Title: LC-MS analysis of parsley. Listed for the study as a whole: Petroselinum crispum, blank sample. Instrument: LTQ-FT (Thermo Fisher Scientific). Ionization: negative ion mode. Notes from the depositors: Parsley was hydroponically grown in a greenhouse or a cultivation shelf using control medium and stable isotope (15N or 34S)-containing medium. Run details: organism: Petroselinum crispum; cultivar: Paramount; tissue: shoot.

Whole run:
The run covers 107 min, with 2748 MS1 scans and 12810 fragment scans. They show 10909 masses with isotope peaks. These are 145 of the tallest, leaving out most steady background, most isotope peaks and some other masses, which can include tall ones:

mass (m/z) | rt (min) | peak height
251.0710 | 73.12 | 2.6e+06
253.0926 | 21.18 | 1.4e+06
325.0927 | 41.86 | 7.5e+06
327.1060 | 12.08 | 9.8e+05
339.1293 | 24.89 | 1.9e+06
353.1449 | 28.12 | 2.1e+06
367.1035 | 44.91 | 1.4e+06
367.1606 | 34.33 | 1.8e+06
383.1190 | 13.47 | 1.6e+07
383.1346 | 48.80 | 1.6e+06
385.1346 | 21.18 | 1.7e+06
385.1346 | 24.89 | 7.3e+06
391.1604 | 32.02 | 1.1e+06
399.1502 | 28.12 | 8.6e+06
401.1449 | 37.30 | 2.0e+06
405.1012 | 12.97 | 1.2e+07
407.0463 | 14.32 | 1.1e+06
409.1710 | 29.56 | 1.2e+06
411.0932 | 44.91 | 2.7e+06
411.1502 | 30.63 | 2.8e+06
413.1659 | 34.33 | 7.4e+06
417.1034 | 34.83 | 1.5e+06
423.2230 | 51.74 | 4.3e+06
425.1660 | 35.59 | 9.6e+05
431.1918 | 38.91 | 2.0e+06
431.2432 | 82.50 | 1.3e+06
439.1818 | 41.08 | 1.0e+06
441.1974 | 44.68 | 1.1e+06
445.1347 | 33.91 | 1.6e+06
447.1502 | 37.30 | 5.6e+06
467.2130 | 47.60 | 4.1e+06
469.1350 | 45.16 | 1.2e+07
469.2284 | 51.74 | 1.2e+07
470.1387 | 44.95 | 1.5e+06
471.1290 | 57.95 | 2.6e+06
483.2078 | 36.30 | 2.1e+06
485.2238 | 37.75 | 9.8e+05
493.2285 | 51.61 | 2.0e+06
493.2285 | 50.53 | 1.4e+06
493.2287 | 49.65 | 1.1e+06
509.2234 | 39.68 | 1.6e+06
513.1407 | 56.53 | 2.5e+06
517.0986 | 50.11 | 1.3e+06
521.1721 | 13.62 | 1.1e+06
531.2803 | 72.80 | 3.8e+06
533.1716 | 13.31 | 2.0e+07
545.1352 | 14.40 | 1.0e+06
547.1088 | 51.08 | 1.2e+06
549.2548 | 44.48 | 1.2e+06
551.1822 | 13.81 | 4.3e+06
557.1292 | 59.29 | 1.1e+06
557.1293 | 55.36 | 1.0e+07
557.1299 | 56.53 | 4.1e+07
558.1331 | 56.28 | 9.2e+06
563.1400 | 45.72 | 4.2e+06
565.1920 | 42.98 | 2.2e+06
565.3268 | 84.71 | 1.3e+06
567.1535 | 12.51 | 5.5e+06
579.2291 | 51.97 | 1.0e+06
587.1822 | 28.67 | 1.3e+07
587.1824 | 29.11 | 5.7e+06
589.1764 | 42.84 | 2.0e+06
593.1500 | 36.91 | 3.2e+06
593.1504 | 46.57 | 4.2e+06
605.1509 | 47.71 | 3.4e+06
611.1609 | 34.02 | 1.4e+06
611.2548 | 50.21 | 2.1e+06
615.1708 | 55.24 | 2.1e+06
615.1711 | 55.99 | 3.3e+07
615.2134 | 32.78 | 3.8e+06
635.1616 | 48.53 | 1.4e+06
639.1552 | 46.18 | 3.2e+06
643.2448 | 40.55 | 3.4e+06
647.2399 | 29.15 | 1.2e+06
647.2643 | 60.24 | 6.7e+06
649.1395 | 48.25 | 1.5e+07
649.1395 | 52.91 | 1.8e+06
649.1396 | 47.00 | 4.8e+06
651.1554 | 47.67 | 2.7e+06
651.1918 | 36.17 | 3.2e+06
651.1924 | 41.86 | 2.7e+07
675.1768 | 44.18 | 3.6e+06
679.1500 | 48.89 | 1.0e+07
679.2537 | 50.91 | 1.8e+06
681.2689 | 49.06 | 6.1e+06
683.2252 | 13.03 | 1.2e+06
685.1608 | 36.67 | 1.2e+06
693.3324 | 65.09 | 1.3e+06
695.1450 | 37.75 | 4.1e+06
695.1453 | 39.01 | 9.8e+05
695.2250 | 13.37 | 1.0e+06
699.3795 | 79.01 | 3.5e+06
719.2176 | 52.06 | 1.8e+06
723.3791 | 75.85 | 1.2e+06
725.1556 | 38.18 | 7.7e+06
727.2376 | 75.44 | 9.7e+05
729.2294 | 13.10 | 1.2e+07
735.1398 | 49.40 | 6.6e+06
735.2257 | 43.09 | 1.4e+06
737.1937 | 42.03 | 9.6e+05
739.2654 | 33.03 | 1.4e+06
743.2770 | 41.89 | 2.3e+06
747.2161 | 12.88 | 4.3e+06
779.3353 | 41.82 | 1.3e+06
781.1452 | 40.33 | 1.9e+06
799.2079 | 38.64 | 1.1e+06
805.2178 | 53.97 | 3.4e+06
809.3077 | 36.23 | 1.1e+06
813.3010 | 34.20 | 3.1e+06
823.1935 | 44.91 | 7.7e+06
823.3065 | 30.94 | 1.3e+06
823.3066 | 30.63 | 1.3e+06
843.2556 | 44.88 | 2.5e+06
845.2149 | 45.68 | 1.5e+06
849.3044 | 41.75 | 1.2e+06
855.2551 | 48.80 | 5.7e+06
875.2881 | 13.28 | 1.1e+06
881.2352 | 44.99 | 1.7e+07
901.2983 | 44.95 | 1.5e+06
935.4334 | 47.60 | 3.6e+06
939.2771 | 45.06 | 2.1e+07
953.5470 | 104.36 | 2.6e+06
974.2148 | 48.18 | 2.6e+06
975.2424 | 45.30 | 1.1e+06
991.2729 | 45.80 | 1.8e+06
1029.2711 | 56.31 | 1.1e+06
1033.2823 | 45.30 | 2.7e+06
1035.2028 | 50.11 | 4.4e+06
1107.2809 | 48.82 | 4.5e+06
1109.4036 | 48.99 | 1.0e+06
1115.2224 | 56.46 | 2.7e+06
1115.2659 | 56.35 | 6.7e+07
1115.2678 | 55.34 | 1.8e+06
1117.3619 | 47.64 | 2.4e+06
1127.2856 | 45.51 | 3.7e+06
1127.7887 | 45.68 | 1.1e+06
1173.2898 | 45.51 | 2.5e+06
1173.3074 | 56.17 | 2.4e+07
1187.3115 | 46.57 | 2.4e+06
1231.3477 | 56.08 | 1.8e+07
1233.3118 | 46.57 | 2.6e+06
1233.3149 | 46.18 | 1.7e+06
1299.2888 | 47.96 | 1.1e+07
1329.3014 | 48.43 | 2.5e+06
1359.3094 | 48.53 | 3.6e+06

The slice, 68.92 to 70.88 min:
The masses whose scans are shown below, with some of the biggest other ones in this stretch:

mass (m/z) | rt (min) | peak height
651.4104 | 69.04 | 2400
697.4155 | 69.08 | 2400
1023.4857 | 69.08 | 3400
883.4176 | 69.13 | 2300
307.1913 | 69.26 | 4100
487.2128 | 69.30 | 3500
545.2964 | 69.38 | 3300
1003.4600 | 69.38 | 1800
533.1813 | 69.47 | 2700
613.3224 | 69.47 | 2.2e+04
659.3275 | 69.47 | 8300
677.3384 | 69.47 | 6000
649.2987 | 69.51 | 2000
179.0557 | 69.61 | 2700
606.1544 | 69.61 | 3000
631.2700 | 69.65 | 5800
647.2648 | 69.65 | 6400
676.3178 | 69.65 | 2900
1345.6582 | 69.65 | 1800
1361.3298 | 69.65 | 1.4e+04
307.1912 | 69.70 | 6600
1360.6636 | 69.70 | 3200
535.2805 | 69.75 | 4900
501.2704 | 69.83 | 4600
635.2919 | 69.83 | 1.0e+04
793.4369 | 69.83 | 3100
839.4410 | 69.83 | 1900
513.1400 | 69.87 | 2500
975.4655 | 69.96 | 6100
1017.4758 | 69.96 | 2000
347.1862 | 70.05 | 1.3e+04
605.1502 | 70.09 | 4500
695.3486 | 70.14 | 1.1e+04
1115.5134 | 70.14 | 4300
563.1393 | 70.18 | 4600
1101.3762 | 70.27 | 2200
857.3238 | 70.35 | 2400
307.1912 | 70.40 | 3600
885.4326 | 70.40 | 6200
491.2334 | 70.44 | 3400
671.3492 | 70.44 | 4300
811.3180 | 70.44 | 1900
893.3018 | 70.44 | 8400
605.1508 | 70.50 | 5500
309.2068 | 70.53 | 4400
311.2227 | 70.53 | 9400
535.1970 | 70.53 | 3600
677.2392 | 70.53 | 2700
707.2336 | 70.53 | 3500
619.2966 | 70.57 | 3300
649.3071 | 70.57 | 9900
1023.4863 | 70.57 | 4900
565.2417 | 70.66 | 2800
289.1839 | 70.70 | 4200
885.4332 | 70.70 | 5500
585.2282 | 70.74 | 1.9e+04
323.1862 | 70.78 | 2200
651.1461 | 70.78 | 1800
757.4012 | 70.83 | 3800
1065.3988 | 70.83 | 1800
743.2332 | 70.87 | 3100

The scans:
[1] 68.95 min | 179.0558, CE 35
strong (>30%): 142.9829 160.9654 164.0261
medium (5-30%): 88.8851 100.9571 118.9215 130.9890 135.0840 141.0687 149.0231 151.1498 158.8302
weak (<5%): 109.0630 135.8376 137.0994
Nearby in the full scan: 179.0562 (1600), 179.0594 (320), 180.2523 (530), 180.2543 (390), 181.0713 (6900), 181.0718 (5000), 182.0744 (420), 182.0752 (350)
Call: Ion formula probably C6H11O6-. Some main peaks are unassigned, so the spectrum may be mixed.

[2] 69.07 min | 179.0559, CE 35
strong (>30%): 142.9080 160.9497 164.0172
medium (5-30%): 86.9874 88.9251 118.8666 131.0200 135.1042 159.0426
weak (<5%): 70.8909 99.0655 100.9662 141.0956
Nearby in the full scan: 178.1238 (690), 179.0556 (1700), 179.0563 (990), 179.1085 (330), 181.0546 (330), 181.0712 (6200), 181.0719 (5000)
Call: Ion formula probably C6H11O6-. A better scan would help confirm this. Some main peaks are unassigned, so the spectrum may be mixed.

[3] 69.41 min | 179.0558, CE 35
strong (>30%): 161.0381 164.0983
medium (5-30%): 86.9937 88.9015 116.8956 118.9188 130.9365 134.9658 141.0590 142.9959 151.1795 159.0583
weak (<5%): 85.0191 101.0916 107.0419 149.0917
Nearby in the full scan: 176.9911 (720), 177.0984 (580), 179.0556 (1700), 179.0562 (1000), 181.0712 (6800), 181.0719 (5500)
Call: Ion formula probably C6H11O6-. A better scan would help confirm this. Some main peaks are unassigned, so the spectrum may be mixed.

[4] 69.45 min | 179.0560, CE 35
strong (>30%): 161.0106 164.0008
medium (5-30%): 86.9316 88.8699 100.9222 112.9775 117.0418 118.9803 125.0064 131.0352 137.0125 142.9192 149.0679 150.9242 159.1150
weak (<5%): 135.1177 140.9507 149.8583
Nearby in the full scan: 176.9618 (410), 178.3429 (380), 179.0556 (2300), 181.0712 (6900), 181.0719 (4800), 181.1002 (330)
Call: Ion formula probably C6H11O6-. Some main peaks are unassigned, so the spectrum may be mixed.

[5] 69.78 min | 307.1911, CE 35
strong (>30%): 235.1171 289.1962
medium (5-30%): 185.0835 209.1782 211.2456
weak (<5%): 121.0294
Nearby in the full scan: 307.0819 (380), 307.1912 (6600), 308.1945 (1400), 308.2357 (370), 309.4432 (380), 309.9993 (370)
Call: Ion formula probably C18H27O4-. Some main peaks are unassigned, so the spectrum may be mixed.

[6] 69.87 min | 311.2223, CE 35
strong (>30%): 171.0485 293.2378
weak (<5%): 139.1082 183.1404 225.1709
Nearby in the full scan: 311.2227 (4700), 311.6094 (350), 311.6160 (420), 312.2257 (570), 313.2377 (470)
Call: Ion formula probably C18H31O4-. A better scan would help confirm this. Some main peaks are unassigned, so the spectrum may be mixed.

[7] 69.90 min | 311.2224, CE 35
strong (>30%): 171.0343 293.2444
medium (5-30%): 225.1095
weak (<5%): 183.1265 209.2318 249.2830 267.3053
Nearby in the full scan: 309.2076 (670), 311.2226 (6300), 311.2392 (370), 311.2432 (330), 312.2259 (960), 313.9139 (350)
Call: Ion formula probably C18H31O4-. A better scan would help confirm this. Some main peaks are unassigned, so the spectrum may be mixed.

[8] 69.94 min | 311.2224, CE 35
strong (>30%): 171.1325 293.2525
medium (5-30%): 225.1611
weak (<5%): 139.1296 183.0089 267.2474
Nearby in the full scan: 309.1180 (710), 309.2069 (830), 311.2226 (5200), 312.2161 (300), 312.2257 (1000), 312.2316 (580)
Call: Ion formula probably C18H31O4-. Some main peaks are unassigned, so the spectrum may be mixed.

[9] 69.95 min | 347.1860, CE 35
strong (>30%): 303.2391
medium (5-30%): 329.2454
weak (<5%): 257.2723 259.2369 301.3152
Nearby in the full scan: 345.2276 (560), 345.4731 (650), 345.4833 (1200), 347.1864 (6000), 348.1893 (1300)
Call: Ion formula probably C20H27O5-. Some main peaks are unassigned, so the spectrum may be mixed.

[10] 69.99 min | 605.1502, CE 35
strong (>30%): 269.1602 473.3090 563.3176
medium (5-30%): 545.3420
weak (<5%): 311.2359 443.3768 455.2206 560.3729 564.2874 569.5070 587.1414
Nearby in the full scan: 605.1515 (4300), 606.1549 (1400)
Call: Ion formula probably C28H29O15-. Some main peaks are unassigned, so the spectrum may be mixed.

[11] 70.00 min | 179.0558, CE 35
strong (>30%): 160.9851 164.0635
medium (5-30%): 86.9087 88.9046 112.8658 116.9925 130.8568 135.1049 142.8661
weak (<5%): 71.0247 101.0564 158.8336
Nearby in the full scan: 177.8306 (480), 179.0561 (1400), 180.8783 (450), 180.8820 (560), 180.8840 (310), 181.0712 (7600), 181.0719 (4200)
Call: Ion formula probably C6H11O6-. Some main peaks are unassigned, so the spectrum may be mixed.

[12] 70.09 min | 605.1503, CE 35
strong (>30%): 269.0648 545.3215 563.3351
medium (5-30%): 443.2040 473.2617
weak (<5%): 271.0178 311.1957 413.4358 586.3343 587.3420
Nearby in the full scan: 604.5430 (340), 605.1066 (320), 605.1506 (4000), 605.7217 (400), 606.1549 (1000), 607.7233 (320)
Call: Ion formula probably C28H29O15-. A better scan would help confirm this. Some main peaks are unassigned, so the spectrum may be mixed.

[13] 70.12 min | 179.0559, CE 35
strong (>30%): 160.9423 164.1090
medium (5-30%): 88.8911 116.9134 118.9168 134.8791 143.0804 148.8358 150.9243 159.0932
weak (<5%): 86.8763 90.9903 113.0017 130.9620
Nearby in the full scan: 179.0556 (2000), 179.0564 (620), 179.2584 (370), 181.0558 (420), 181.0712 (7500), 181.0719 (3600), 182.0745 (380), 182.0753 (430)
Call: Ion formula probably C6H11O6-. Some main peaks are unassigned, so the spectrum may be mixed.

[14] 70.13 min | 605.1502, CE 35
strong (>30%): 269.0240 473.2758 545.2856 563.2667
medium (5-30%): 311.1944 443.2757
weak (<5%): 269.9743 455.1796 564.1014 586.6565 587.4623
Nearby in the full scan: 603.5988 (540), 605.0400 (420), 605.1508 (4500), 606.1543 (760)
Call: Ion formula probably C28H29O15-. A better scan would help confirm this. Some main peaks are unassigned, so the spectrum may be mixed.

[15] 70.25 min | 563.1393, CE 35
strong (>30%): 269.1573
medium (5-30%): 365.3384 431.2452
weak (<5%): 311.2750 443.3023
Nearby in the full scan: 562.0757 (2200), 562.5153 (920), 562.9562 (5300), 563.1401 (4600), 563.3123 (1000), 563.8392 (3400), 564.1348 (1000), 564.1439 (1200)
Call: Composition C26H27O14-; not identified further. A better scan would help confirm this. The spectrum may be mixed.

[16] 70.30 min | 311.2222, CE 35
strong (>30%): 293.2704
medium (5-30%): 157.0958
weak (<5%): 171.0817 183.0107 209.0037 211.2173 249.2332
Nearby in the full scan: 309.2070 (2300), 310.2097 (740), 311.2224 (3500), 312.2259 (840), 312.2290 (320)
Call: Ion formula probably C18H31O4-. A better scan would help confirm this. Some main peaks are unassigned, so the spectrum may be mixed.

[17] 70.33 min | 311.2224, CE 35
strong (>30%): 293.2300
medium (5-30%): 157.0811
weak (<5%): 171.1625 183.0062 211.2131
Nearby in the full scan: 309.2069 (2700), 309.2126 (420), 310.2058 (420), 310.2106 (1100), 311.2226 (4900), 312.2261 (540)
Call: Ion formula probably C18H31O4-. A better scan would help confirm this. Some main peaks are unassigned, so the spectrum may be mixed.

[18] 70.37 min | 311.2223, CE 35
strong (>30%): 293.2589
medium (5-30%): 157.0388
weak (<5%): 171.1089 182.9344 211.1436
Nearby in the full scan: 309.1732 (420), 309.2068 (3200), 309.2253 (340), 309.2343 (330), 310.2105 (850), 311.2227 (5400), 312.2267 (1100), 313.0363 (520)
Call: Ion formula probably C18H31O4-. A better scan would help confirm this. Some main peaks are unassigned, so the spectrum may be mixed.

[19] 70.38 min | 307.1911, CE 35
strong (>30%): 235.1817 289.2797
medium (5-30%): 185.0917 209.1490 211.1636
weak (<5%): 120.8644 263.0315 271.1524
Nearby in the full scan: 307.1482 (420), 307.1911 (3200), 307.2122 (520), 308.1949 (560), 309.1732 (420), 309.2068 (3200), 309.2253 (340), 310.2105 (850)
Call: Ion formula probably C18H27O4-. Some main peaks are unassigned, so the spectrum may be mixed.

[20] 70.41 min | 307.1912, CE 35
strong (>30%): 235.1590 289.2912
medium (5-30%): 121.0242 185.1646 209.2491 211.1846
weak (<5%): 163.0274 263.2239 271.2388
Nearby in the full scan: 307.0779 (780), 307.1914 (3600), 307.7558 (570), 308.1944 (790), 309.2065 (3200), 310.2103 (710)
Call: Ion formula probably C18H27O4-. Some main peaks are unassigned, so the spectrum may be mixed.

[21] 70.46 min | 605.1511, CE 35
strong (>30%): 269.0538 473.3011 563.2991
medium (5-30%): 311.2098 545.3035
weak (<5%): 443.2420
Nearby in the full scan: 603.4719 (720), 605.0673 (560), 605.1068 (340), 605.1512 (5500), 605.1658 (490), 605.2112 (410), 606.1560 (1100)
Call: Ion formula probably C28H29O15-. A better scan would help confirm this. Some main peaks are unassigned, so the spectrum may be mixed.

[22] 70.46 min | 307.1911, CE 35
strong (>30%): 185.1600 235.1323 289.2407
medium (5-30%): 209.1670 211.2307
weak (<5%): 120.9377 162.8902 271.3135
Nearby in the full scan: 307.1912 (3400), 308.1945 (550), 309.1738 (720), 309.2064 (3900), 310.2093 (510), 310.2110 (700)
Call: Ion formula probably C18H27O4-. Some main peaks are unassigned, so the spectrum may be mixed.

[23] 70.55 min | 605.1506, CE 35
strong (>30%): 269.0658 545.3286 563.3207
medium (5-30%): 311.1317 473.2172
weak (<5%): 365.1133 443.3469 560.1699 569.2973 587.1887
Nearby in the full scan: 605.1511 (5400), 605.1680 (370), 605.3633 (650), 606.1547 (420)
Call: Ion formula probably C28H29O15-. A better scan would help confirm this. Some main peaks are unassigned, so the spectrum may be mixed.

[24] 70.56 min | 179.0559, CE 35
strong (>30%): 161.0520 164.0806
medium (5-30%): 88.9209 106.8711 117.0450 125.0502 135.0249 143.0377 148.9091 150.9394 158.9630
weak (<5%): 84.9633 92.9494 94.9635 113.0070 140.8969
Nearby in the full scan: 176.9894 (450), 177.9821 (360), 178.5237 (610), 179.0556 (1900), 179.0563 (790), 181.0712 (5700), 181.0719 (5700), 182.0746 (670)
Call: Ion formula probably C6H11O6-. Some main peaks are unassigned, so the spectrum may be mixed.

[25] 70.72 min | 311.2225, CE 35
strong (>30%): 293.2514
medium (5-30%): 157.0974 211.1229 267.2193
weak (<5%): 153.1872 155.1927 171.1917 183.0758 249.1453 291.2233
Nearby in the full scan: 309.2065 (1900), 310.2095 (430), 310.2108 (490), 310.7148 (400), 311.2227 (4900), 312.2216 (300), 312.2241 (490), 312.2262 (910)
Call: Ion formula probably C18H31O4-. Some main peaks are unassigned, so the spectrum may be mixed.

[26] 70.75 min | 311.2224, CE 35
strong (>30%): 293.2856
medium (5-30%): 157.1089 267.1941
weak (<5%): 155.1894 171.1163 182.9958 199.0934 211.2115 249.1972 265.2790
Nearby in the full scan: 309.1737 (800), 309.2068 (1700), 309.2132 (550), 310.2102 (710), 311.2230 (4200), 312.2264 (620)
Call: Ion formula probably C18H31O4-. Some main peaks are unassigned, so the spectrum may be mixed.

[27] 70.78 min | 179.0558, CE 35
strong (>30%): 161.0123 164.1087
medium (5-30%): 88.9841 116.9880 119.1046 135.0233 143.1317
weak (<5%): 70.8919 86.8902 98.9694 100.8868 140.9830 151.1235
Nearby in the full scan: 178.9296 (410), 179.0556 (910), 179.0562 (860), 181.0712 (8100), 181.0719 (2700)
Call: Ion formula probably C6H11O6-. Some main peaks are unassigned, so the spectrum may be mixed. The spectrum may be mixed.

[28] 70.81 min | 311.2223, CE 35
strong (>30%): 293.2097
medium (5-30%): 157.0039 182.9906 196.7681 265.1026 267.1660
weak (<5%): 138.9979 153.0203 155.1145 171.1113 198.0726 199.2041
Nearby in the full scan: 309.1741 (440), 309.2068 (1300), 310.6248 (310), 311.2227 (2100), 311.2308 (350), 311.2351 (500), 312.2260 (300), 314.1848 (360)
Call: Ion C18H31O4-, likely [M-H]- of C18H32O4; structure open.

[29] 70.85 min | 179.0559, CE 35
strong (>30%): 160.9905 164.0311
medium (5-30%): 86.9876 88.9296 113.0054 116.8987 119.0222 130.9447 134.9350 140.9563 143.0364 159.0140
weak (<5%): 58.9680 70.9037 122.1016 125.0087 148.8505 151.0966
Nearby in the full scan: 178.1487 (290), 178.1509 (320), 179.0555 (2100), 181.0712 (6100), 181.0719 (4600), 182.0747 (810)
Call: Ion formula probably C6H11O6-. Some main peaks are unassigned, so the spectrum may be mixed.

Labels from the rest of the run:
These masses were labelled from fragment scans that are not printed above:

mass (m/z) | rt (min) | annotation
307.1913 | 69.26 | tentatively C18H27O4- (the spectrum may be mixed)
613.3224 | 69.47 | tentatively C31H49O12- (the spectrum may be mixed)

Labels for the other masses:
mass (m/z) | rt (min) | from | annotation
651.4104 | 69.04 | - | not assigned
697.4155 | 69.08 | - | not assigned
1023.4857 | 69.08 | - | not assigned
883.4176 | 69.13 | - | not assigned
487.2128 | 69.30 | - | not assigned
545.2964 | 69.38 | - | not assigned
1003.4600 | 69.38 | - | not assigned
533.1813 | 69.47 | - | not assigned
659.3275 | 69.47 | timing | probably [M+HCOO]- of the molecule that gives 613.3224 (tentatively C31H50O12)
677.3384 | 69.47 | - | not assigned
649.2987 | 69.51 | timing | probably [M+Cl]- of the molecule that gives 613.3224 (tentatively C31H50O12)
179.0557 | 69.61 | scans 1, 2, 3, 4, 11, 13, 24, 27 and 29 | tentatively C6H11O6- (the spectrum may be mixed)
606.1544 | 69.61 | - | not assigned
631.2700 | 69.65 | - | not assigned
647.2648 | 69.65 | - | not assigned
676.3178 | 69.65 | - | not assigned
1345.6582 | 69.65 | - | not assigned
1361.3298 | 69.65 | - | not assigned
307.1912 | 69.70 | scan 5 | tentatively C18H27O4- (the spectrum may be mixed)
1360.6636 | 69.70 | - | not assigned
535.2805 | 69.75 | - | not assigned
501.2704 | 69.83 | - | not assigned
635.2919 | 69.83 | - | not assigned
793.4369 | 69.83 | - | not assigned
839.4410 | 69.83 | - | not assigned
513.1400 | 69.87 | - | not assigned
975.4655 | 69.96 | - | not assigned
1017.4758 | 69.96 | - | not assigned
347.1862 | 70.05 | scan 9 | tentatively C20H27O5- (the spectrum may be mixed)
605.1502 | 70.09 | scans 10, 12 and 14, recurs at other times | tentatively C28H29O15- (the spectrum may be mixed) (perhaps background, or a peak's tail)
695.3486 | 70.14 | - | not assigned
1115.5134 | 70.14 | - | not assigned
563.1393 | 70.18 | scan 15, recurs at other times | probably C26H27O14- (the spectrum may be mixed) (perhaps background, or a peak's tail)
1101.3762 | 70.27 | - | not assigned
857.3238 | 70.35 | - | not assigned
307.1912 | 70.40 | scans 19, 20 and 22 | tentatively C18H27O4- (the spectrum may be mixed)
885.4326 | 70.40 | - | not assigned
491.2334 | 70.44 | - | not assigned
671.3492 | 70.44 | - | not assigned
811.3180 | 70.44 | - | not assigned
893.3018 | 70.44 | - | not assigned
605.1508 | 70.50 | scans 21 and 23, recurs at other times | tentatively C28H29O15- (the spectrum may be mixed) (perhaps background, or a peak's tail)
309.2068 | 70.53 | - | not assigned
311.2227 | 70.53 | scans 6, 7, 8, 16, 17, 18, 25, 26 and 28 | probably C18H32O4 [M-H]-
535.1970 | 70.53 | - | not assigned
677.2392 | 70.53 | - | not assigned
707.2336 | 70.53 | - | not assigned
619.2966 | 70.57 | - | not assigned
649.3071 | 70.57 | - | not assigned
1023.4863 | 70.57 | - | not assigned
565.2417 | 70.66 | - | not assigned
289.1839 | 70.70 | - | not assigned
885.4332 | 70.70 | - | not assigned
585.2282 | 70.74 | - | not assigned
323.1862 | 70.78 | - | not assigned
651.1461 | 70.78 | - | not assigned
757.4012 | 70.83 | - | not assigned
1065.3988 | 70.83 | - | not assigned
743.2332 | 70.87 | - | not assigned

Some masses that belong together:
- At 69.47 min, 3 masses probably come from one molecule, C31H50O12: 613.3224 [M-H]-, 659.3275 [M+HCOO]- and 649.2987 [M+Cl]-.